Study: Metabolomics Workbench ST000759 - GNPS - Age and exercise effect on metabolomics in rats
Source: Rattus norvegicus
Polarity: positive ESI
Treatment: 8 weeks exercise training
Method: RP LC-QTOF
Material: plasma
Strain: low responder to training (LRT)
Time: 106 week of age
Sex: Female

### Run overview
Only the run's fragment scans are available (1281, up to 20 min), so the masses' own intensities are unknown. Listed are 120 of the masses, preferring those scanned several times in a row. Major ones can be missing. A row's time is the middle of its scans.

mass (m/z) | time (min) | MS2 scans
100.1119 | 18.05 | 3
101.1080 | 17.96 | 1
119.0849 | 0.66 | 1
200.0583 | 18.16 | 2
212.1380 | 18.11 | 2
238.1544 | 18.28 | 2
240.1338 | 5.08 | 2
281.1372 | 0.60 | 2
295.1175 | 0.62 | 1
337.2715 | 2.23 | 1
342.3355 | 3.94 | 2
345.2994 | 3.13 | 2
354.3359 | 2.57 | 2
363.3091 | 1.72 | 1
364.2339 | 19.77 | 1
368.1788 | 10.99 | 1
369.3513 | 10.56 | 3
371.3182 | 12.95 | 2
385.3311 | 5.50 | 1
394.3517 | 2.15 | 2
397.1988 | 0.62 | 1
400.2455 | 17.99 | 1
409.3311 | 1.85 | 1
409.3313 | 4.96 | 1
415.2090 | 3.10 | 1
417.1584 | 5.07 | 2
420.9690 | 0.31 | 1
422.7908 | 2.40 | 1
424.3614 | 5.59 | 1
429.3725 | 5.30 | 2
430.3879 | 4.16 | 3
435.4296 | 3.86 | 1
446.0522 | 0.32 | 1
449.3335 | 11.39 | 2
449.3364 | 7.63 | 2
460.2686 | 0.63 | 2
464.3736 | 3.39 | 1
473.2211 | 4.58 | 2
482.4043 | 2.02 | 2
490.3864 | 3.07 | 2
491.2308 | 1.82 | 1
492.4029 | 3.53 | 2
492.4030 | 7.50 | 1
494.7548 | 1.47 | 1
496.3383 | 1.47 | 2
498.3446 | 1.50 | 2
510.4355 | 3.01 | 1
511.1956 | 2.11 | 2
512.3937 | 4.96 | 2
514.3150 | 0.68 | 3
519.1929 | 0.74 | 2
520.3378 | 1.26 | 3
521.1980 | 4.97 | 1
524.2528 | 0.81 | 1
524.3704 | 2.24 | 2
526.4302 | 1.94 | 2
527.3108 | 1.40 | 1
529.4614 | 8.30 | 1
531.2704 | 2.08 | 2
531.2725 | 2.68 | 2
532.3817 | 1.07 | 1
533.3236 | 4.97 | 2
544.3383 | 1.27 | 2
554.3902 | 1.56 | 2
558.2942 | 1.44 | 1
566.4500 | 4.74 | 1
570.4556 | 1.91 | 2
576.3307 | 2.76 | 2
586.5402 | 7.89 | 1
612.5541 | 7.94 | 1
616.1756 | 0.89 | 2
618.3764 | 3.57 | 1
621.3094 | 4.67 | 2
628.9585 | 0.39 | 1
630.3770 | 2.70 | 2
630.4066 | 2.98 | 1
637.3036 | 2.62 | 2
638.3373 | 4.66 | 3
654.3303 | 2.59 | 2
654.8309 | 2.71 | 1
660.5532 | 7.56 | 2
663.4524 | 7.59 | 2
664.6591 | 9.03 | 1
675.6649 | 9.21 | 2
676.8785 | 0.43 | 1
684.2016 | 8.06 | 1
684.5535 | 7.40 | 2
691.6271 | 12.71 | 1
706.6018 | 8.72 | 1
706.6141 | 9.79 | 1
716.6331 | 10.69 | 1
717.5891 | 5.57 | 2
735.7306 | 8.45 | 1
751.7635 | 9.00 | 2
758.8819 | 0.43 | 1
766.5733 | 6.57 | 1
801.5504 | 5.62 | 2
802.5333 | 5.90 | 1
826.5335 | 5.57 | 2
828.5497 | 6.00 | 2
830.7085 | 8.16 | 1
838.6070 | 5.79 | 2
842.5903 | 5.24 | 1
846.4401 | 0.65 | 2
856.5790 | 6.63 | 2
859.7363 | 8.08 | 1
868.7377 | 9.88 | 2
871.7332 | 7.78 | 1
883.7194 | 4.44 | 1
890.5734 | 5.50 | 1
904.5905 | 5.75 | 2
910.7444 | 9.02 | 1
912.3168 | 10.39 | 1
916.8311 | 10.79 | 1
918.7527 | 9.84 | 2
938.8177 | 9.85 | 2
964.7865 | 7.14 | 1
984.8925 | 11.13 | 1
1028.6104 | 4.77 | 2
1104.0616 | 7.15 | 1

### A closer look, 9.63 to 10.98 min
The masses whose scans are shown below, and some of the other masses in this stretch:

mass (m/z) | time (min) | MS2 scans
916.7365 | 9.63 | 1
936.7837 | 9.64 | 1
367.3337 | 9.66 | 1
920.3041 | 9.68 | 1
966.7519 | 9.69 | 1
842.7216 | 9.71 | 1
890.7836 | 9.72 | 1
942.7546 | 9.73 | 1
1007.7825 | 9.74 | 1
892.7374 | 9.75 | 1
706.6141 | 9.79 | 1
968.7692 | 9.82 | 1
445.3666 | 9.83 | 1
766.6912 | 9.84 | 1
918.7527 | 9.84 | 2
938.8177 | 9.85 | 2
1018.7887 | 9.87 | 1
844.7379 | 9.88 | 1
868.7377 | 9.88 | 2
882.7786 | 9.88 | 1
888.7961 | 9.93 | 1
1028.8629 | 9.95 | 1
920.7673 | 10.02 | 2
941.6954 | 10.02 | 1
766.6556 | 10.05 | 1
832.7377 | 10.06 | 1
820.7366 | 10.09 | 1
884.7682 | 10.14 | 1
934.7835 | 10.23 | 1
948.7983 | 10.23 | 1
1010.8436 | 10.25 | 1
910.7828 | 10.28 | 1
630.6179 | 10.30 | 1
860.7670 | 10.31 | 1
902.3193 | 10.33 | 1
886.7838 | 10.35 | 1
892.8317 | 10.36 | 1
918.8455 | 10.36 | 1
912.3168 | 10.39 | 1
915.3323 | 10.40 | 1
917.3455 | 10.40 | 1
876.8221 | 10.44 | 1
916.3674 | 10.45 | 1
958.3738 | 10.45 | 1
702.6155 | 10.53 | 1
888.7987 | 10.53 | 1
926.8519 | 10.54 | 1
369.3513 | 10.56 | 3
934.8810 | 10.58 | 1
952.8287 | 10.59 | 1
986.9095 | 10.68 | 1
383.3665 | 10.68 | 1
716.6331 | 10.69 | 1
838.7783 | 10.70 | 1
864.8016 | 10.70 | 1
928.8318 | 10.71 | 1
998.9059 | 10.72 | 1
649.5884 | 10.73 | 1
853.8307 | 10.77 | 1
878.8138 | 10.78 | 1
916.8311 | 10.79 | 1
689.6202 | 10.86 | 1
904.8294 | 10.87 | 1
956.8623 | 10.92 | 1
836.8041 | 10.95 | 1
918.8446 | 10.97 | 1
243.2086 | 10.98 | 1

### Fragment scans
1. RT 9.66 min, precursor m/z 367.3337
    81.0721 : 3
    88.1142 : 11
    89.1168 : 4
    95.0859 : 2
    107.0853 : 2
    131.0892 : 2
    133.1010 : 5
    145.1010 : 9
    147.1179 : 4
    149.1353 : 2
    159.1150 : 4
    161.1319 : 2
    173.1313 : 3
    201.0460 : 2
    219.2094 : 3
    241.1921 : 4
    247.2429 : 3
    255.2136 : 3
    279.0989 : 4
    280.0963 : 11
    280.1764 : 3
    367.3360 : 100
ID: Best ion formula, uncertain: C27H43+. Possibly formed in the source.

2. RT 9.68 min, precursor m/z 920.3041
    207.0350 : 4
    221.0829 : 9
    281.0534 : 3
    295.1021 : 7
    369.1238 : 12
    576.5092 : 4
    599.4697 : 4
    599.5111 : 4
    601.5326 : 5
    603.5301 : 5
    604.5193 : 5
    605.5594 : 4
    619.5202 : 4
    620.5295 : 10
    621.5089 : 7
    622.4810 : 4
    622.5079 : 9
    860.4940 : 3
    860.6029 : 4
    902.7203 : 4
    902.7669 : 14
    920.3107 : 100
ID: Reads as siloxane background ion. This scan alone may not settle the call. Estimated probability 0.93.

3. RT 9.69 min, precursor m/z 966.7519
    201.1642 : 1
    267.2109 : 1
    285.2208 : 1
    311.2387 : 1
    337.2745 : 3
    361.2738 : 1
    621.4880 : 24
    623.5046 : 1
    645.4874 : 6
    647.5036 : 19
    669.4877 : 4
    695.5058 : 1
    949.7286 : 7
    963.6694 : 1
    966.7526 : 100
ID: Level 3: TG 60:13 | C63H96O6 | [M+NH4]+.
Peak assignments: 311.2387 C22H31O+; 337.2745 C21H37O3+; 621.4880 C41H65O4+; 645.4874 C43H65O4+; 647.5036 C43H67O4+; 669.4877 C45H65O4+; 949.7286 C63H97O6+ (NH3 lost); 966.7526 precursor

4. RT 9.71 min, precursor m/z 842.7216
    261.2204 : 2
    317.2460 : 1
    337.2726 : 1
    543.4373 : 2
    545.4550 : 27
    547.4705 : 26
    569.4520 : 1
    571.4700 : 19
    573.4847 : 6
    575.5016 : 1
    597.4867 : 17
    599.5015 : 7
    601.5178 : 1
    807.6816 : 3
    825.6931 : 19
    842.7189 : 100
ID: triacylglycerol; TG 50:5; C53H92O6; [M+NH4]+.
Peak assignments: 261.2204 C18H29O+; 545.4550 C35H61O4+; 547.4705 C35H63O4+; 571.4700 C37H63O4+; 573.4847 C37H65O4+; 575.5016 C37H67O4+; 597.4867 C39H65O4+; 599.5015 C39H67O4+; 807.6816 C53H91O5+ (H2O + NH3 lost); 825.6931 C53H93O6+ (NH3 lost); 842.7189 precursor

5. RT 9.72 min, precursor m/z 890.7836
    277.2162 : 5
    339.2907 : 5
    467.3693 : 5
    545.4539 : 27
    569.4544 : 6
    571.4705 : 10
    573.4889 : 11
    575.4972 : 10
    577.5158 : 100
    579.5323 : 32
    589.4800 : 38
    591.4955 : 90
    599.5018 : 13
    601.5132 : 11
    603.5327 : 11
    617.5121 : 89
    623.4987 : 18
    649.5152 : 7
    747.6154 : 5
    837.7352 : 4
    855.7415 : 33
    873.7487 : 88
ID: Best ion formula, uncertain: C55H104NO7+.
Peak assignments: 277.2162 C18H29O2+; 339.2907 C21H39O3+; 467.3693 C35H47+; 545.4539 C35H61O4+; 573.4889 C37H65O4+; 577.5158 C37H69O4+; 579.5323 C37H71O4+; 589.4800 C37H65O5+; 591.4955 C37H67O5+; 603.5327 C39H71O4+; 617.5121 C39H69O5+; 747.6154 C46H83O7+; 837.7352 C55H97O5+ (2 H2O + NH3 lost); 855.7415 C55H99O6+ (H2O + NH3 lost)

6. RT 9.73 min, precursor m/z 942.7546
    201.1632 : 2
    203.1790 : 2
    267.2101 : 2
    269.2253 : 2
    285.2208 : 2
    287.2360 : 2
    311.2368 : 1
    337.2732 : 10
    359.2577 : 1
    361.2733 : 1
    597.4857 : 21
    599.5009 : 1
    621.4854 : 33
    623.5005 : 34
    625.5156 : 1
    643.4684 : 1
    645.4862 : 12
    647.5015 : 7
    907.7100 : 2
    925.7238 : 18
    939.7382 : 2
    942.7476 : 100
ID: Level 3: TG 58:11 | C61H96O6 | [M+NH4]+.
Peak assignments: 201.1632 C15H21+; 203.1790 C15H23+; 267.2101 C20H27+; 269.2253 C20H29+; 285.2208 C20H29O+; 287.2360 C20H31O+; 337.2732 C21H37O3+; 597.4857 C39H65O4+; 621.4854 C41H65O4+; 623.5005 C41H67O4+; 645.4862 C43H65O4+; 647.5015 C43H67O4+; 925.7238 C61H97O6+ (NH3 lost); 942.7476 precursor

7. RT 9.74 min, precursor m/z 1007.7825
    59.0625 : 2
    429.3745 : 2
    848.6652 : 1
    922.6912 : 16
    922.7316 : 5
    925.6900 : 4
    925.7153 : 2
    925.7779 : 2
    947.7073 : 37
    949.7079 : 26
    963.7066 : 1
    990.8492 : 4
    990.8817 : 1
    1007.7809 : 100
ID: Best ion formula, uncertain: C65H103N2O6+. This ion alone may not settle the call. Estimated probability 0.68.
Peak assignments: 429.3745 C29H49O2+; 922.6912 C60H92NO6+ (C5H11N lost); 922.7316 C61H96NO5+ (C4H7NO lost); 925.7153 C63H93N2O3+; 925.7779 C61H101N2O4+ (C4H2O2 lost); 947.7073 C63H95O6+ (C2H8N2 lost); 949.7079 C61H93N2O6+ (C4H10 lost); 1007.7809 precursor

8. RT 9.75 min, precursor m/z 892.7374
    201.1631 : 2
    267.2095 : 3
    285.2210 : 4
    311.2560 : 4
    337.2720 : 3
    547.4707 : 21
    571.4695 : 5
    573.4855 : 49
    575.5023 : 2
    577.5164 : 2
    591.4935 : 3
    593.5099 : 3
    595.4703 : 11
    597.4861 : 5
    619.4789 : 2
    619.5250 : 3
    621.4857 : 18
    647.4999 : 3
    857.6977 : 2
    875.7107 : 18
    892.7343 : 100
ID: triacylglycerol; TG 54:8; C57H94O6; [M+NH4]+.
Peak assignments: 267.2095 C20H27+; 285.2210 C20H29O+; 337.2720 C21H37O3+; 547.4707 C35H63O4+; 571.4695 C37H63O4+; 573.4855 C37H65O4+; 577.5164 C37H69O4+; 595.4703 C39H63O4+; 597.4861 C39H65O4+; 621.4857 C41H65O4+; 647.4999 C43H67O4+; 857.6977 C57H93O5+ (H2O + NH3 lost); 875.7107 C57H95O6+ (NH3 lost); 892.7343 precursor

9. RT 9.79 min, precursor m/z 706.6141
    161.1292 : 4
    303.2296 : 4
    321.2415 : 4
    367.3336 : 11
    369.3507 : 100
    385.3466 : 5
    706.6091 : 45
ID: Likely the lipid CE 20:4;O (C47H76O3, [M+NH4]+). This scan alone may not settle the call. Estimated probability 0.84.
Peak assignments: 321.2415 C20H33O3+; 369.3507 C27H45+; 385.3466 C27H45O+; 706.6091 precursor

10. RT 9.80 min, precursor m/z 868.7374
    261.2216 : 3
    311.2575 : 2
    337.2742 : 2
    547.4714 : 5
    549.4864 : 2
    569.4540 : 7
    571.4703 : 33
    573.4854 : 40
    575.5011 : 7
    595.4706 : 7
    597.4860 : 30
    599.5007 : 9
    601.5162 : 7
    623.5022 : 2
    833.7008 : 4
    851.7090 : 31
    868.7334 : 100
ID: Level 3: TG 52:6 | C55H94O6 | [M+NH4]+.
Peak assignments: 261.2216 C18H29O+; 337.2742 C21H37O3+; 547.4714 C35H63O4+; 549.4864 C35H65O4+; 569.4540 C37H61O4+; 571.4703 C37H63O4+; 573.4854 C37H65O4+; 575.5011 C37H67O4+; 595.4706 C39H63O4+; 597.4860 C39H65O4+; 599.5007 C39H67O4+; 601.5162 C39H69O4+; 623.5022 C41H67O4+; 833.7008 C55H93O5+ (H2O + NH3 lost); 851.7090 C55H95O6+ (NH3 lost); 868.7334 precursor

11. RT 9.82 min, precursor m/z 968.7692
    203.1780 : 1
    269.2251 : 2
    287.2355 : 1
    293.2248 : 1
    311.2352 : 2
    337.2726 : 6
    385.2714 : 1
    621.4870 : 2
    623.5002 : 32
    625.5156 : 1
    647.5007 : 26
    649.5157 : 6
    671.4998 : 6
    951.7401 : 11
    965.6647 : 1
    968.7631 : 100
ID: Level 3: TG 60:12 | C63H98O6 | [M+NH4]+.
Peak assignments: 269.2251 C20H29+; 287.2355 C20H31O+; 311.2352 C22H31O+; 337.2726 C21H37O3+; 621.4870 C41H65O4+; 623.5002 C41H67O4+; 647.5007 C43H67O4+; 649.5157 C43H69O4+; 671.4998 C45H67O4+; 951.7401 C63H99O6+ (NH3 lost); 968.7631 precursor

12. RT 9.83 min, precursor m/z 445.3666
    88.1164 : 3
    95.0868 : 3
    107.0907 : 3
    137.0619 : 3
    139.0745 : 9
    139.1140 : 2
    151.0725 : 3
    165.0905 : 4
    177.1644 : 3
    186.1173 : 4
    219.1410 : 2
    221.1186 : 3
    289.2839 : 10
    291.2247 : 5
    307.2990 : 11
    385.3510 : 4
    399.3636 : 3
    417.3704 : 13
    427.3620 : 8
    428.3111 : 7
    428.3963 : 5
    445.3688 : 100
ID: Best ion formula, uncertain: C29H49O3+.

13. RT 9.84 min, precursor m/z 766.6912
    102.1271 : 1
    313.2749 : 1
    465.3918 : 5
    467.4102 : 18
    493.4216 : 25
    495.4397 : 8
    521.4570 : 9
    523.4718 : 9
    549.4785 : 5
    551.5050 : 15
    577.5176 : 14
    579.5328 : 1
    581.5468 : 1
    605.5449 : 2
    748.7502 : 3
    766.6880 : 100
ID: Composition C47H92NO6+; not identified further. Estimated probability 1.00. Class: Glycerolipids.
Peak assignments: 465.3918 C29H53O4+; 467.4102 C29H55O4+; 495.4397 C31H59O4+; 521.4570 C33H61O4+; 523.4718 C33H63O4+; 549.4785 C34H63NO4+•; 551.5050 C35H67O4+; 577.5176 C37H69O4+; 581.5468 C37H73O4+; 766.6880 precursor

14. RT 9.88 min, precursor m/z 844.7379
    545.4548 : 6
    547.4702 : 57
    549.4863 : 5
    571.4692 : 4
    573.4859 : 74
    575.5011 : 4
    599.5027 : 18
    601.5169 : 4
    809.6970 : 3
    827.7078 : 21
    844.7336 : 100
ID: Lipid: TG 50:4 (C53H94O6, [M+NH4]+). Only the total of carbons and double bonds is known.
Peak assignments: 545.4548 C35H61O4+; 547.4702 C35H63O4+; 549.4863 C35H65O4+; 571.4692 C37H63O4+; 573.4859 C37H65O4+; 575.5011 C37H67O4+; 599.5027 C39H67O4+; 601.5169 C39H69O4+; 827.7078 C53H95O6+ (NH3 lost); 844.7336 precursor

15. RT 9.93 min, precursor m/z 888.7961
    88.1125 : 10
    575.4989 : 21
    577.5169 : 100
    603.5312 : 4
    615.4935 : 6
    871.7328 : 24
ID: Composition C56H106NO6+; not identified further. Estimated probability 0.95. Class: Glycerolipids. This scan alone may not settle the call.
Peak assignments: 577.5169 C37H69O4+

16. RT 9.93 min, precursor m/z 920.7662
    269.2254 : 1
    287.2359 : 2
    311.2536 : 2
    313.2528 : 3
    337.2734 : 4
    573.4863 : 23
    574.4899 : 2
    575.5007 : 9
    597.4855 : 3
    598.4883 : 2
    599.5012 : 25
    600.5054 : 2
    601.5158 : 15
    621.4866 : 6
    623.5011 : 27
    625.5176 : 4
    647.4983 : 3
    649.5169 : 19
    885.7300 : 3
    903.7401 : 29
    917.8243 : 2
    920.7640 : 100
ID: [M+NH4]+ of TG 56:8, C59H98O6 (rule-based lipid annotation).
Peak assignments: 269.2254 C20H29+; 287.2359 C20H31O+; 313.2528 C22H33O+; 337.2734 C21H37O3+; 573.4863 C37H65O4+; 575.5007 C37H67O4+; 597.4855 C39H65O4+; 599.5012 C39H67O4+; 601.5158 C39H69O4+; 621.4866 C41H65O4+; 623.5011 C41H67O4+; 625.5176 C41H69O4+; 649.5169 C43H69O4+; 885.7300 C59H97O5+ (H2O + NH3 lost); 903.7401 C59H99O6+ (NH3 lost); 920.7640 precursor

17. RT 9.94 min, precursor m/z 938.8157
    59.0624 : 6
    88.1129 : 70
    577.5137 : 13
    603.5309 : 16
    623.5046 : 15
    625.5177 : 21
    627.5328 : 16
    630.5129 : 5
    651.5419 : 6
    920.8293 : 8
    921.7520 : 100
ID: Composition C60H108NO6+; not identified further. Estimated probability 0.98.
Peak assignments: 603.5309 C39H71O4+; 623.5046 C41H67O4+; 625.5177 C41H69O4+; 627.5328 C41H71O4+; 630.5129 C39H68NO5+

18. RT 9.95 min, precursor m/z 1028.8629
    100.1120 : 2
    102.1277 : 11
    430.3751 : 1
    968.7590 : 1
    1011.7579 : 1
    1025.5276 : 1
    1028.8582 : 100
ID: Best ion formula, uncertain: C67H114NO6+. Estimated probability 0.56.

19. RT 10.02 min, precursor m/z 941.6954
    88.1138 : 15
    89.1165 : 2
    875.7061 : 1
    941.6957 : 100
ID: Comes out with scan 16, and the two masses fit one molecule, C59H98O6, as [M+NH4]+ there and [M+K]+ here. So this ion is probably C59H98KO6+.

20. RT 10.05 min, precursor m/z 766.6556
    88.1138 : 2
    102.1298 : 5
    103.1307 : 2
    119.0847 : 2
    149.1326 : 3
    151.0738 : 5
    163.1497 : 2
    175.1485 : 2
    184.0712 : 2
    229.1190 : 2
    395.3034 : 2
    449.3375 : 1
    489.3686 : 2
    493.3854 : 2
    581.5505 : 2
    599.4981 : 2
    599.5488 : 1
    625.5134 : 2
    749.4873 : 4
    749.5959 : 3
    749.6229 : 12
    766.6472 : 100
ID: Fragments with one fitting formula: 149.1326 C11H17+, 119.0847 C9H11+.

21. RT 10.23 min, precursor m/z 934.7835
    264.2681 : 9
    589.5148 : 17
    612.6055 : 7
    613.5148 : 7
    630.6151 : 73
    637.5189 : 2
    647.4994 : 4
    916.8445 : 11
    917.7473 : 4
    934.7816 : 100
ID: Best ion formula, uncertain: C60H104NO6+. Estimated probability 0.89.
Peak assignments: 264.2681 C18H34N+; 612.6055 C42H78NO+; 630.6151 C42H80NO2+; 647.4994 C43H67O4+; 934.7816 precursor

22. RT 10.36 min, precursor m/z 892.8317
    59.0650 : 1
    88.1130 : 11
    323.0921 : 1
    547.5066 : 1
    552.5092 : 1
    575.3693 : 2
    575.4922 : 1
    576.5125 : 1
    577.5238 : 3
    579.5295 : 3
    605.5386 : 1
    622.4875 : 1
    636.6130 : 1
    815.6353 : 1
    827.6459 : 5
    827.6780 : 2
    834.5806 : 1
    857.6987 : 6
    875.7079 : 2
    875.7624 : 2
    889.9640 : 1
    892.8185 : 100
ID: Best ion formula, uncertain: C56H110NO6+.

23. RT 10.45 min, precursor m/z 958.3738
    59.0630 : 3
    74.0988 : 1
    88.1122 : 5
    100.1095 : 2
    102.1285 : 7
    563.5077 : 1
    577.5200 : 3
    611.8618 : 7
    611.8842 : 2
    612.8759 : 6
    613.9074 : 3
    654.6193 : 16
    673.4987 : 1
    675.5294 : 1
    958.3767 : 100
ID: Fragments with one fitting formula: 102.1285 C6H16N+, 88.1122 C5H14N+.

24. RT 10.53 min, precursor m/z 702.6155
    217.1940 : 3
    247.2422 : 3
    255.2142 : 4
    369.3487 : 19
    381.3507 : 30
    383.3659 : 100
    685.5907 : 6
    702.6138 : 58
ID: Tentatively SE 28:1/20:5, CCC=CCC=CCC=CCC=CCC=CCCCC(=O)OC1CCC2(C)C(=CCC3C2CCC2(C)C(C(C)CCC(C)C(C)C)CCC32)C1 or a related isomer (C48H76O2, [M+NH4]+). Estimated probability 0.55.
Peak assignments: 381.3507 C28H45+; 383.3659 C28H47+; 685.5907 C48H77O2+ (NH3 lost); 702.6138 precursor

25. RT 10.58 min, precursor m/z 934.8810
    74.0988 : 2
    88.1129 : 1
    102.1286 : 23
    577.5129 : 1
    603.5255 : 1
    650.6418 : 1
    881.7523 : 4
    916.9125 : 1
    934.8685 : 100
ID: Fragments with one fitting formula: 102.1286 C6H16N+, 88.1129 C5H14N+.

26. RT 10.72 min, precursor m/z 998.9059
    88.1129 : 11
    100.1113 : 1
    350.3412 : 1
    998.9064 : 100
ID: Best ion formula, uncertain: C64H120NO6+. This scan alone may not settle the call. Estimated probability 0.79.
Peak assignments: 350.3412 C23H44NO+; 998.9064 precursor

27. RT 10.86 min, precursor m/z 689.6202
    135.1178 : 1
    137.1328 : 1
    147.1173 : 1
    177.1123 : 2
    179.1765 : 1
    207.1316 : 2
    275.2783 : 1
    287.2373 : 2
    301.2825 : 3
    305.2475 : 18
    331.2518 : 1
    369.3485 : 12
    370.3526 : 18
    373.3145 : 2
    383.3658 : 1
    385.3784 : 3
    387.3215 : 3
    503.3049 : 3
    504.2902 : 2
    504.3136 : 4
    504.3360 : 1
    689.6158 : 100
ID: Fragments with one fitting formula: 147.1173 C11H15+, 137.1328 C10H17+, 135.1178 C10H15+.

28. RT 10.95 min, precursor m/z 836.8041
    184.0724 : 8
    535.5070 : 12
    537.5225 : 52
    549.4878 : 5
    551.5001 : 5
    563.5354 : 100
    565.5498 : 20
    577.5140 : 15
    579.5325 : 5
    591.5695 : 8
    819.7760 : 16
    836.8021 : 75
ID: Composition C53H106NO5+; not identified further.

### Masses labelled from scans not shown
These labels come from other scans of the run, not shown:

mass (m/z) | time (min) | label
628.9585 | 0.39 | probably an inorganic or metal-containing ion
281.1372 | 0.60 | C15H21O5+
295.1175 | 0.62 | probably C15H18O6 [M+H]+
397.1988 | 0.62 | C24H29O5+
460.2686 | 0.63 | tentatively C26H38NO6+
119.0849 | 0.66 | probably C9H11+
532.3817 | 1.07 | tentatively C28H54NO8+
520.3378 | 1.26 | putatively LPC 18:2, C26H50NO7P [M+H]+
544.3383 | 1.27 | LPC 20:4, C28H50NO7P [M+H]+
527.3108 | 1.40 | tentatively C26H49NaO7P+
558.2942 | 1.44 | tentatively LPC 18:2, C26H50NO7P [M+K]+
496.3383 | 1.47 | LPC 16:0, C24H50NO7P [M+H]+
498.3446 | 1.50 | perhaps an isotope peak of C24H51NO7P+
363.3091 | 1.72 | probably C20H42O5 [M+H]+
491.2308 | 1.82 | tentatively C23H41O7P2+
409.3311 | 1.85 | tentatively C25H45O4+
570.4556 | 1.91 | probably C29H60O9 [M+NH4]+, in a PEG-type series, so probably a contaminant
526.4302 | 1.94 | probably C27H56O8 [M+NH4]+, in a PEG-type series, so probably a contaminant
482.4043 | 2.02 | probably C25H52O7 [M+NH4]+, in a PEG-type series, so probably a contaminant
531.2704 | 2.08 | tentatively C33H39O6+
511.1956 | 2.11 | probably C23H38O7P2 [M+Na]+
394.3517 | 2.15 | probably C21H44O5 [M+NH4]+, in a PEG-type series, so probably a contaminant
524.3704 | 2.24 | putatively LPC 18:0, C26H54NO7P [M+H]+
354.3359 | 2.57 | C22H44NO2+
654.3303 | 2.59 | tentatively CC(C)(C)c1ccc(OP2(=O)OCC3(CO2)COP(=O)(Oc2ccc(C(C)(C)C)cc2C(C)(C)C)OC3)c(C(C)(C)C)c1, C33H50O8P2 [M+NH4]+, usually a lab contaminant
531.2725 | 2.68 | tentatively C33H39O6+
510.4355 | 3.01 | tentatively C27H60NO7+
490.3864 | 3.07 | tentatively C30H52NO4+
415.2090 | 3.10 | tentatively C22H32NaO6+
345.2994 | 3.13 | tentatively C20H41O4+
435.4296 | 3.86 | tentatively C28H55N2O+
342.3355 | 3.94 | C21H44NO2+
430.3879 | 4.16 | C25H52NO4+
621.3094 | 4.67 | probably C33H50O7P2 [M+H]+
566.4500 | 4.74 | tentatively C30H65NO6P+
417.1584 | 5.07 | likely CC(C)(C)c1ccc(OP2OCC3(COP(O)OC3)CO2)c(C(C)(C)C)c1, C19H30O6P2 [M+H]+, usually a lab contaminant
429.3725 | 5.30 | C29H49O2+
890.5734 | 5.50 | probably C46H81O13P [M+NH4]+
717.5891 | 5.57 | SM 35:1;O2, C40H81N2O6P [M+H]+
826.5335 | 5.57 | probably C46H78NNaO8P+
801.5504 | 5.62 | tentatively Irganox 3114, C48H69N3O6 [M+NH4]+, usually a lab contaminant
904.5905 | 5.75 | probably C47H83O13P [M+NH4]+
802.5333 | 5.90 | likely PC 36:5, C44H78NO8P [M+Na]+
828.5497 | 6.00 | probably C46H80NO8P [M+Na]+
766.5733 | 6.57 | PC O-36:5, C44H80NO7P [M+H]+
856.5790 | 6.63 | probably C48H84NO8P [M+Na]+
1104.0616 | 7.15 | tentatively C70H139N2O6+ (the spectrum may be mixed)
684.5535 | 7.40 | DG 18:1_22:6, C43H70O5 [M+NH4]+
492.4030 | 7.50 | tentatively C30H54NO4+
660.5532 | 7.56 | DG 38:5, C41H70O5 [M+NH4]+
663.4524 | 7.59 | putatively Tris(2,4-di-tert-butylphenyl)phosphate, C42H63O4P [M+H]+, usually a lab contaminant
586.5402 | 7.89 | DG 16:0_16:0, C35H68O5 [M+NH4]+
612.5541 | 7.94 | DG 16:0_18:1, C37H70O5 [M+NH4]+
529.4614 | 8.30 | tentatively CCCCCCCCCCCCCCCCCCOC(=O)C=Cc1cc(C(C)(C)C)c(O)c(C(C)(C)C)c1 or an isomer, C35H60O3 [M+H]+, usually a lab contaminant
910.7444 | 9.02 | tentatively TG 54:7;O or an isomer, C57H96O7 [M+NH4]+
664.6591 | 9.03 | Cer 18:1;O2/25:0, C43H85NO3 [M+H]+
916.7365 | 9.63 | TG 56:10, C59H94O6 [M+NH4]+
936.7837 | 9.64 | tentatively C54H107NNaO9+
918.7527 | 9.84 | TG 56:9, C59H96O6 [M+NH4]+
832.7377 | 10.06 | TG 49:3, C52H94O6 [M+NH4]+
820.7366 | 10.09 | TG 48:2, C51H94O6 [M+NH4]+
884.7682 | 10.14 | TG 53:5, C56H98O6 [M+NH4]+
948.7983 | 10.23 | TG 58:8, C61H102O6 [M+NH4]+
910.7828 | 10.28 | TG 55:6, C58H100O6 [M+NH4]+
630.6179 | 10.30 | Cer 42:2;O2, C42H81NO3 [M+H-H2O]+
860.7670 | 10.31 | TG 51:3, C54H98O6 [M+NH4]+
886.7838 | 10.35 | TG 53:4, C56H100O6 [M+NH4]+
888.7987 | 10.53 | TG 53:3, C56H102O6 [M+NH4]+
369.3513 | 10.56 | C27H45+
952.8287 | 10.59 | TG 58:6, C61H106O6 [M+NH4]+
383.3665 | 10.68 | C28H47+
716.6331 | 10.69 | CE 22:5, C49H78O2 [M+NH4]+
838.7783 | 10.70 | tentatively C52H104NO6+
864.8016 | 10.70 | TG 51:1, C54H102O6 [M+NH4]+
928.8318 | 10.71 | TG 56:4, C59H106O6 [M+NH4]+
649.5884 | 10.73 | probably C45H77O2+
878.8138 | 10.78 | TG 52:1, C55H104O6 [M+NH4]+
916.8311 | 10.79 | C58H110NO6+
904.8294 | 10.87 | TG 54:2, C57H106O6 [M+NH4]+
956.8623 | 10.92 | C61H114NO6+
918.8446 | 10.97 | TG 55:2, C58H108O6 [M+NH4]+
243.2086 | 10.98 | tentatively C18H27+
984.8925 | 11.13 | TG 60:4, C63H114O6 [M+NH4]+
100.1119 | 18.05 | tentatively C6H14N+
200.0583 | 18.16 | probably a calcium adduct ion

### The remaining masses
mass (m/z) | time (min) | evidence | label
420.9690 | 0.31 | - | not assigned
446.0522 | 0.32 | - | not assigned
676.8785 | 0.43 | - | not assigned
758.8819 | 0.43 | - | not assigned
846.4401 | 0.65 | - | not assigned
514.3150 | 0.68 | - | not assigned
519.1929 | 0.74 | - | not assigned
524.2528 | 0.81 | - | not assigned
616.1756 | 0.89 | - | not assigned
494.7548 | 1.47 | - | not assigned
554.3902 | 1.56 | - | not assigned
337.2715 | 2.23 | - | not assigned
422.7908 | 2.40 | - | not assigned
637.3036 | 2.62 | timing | probably [M+H]+ of the molecule that gives 654.3303 (C33H50O8P2), usually a lab contaminant
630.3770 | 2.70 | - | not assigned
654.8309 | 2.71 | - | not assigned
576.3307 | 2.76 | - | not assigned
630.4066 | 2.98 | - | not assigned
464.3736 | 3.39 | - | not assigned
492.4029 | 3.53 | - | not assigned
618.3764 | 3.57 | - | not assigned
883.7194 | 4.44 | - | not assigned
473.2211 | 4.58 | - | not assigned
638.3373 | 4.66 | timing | probably [M+NH4]+ of the molecule that gives 621.3094 (C33H50O7P2)
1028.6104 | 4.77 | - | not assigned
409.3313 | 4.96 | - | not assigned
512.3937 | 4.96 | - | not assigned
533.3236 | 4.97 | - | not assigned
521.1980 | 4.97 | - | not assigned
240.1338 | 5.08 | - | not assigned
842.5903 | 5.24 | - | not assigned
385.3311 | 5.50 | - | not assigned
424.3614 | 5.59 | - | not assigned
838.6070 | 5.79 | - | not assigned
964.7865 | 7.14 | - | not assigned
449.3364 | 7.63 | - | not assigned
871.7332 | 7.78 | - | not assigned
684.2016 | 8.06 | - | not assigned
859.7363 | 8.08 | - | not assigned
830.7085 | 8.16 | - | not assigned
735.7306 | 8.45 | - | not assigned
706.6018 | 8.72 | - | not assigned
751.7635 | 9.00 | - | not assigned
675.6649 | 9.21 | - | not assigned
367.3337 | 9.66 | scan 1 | tentatively C27H43+
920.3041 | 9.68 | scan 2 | probably a siloxane background ion
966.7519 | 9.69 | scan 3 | TG 60:13, C63H96O6 [M+NH4]+
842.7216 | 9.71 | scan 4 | TG 50:5, C53H92O6 [M+NH4]+
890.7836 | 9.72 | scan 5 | tentatively C55H104NO7+
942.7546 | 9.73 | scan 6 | TG 58:11, C61H96O6 [M+NH4]+
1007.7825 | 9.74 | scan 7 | tentatively C65H103N2O6+
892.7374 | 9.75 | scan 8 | TG 54:8, C57H94O6 [M+NH4]+
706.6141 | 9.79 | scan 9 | likely CE 20:4;O, C47H76O3 [M+NH4]+
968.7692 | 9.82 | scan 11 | TG 60:12, C63H98O6 [M+NH4]+
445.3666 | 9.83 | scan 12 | tentatively C29H49O3+
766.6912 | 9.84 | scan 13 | C47H92NO6+
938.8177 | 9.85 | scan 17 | C60H108NO6+
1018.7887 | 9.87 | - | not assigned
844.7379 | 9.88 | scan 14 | TG 50:4, C53H94O6 [M+NH4]+
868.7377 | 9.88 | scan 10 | TG 52:6, C55H94O6 [M+NH4]+
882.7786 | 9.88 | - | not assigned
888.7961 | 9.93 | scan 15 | probably C56H106NO6+
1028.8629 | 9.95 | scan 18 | tentatively C67H114NO6+
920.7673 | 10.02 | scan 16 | TG 56:8, C59H98O6 [M+NH4]+
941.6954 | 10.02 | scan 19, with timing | probably [M+K]+ of the molecule that gives 920.7673 (TG 56:8)
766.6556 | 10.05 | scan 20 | not assigned
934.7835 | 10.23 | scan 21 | tentatively C60H104NO6+
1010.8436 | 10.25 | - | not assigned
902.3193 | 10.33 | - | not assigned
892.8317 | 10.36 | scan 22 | tentatively C56H110NO6+
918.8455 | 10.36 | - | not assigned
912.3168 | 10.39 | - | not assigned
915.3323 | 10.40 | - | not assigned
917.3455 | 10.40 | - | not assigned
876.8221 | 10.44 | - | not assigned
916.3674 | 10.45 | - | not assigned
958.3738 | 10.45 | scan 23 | not assigned
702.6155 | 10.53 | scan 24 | tentatively SE 28:1/20:5 or an isomer, C48H76O2 [M+NH4]+
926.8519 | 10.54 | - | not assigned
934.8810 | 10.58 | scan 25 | not assigned
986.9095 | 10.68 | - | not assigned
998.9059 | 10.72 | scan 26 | tentatively C64H120NO6+
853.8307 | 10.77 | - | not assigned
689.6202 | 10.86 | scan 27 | not assigned
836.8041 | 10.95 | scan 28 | probably C53H106NO5+
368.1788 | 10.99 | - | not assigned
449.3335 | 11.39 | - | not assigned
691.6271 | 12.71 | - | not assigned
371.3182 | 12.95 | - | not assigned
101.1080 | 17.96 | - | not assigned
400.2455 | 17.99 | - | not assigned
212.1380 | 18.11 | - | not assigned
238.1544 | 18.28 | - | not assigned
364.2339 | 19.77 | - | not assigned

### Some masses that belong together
- At 2.59 min, 2 masses probably come from one molecule, tentatively CC(C)(C)c1ccc(OP2(=O)OCC3(CO2)COP(=O)(Oc2ccc(C(C)(C)C)cc2C(C)(C)C)OC3)c(C(C)(C)C)c1 (C33H50O8P2), usually a lab contaminant: 654.3303 [M+NH4]+ and 637.3036 [M+H]+.
- At 4.67 min, 2 masses probably come from one molecule, C33H50O7P2: 621.3094 [M+H]+ and 638.3373 [M+NH4]+.
- At 10.02 min, 2 masses probably come from one molecule, TG 56:8 (C59H98O6): 920.7673 [M+NH4]+ and 941.6954 [M+K]+.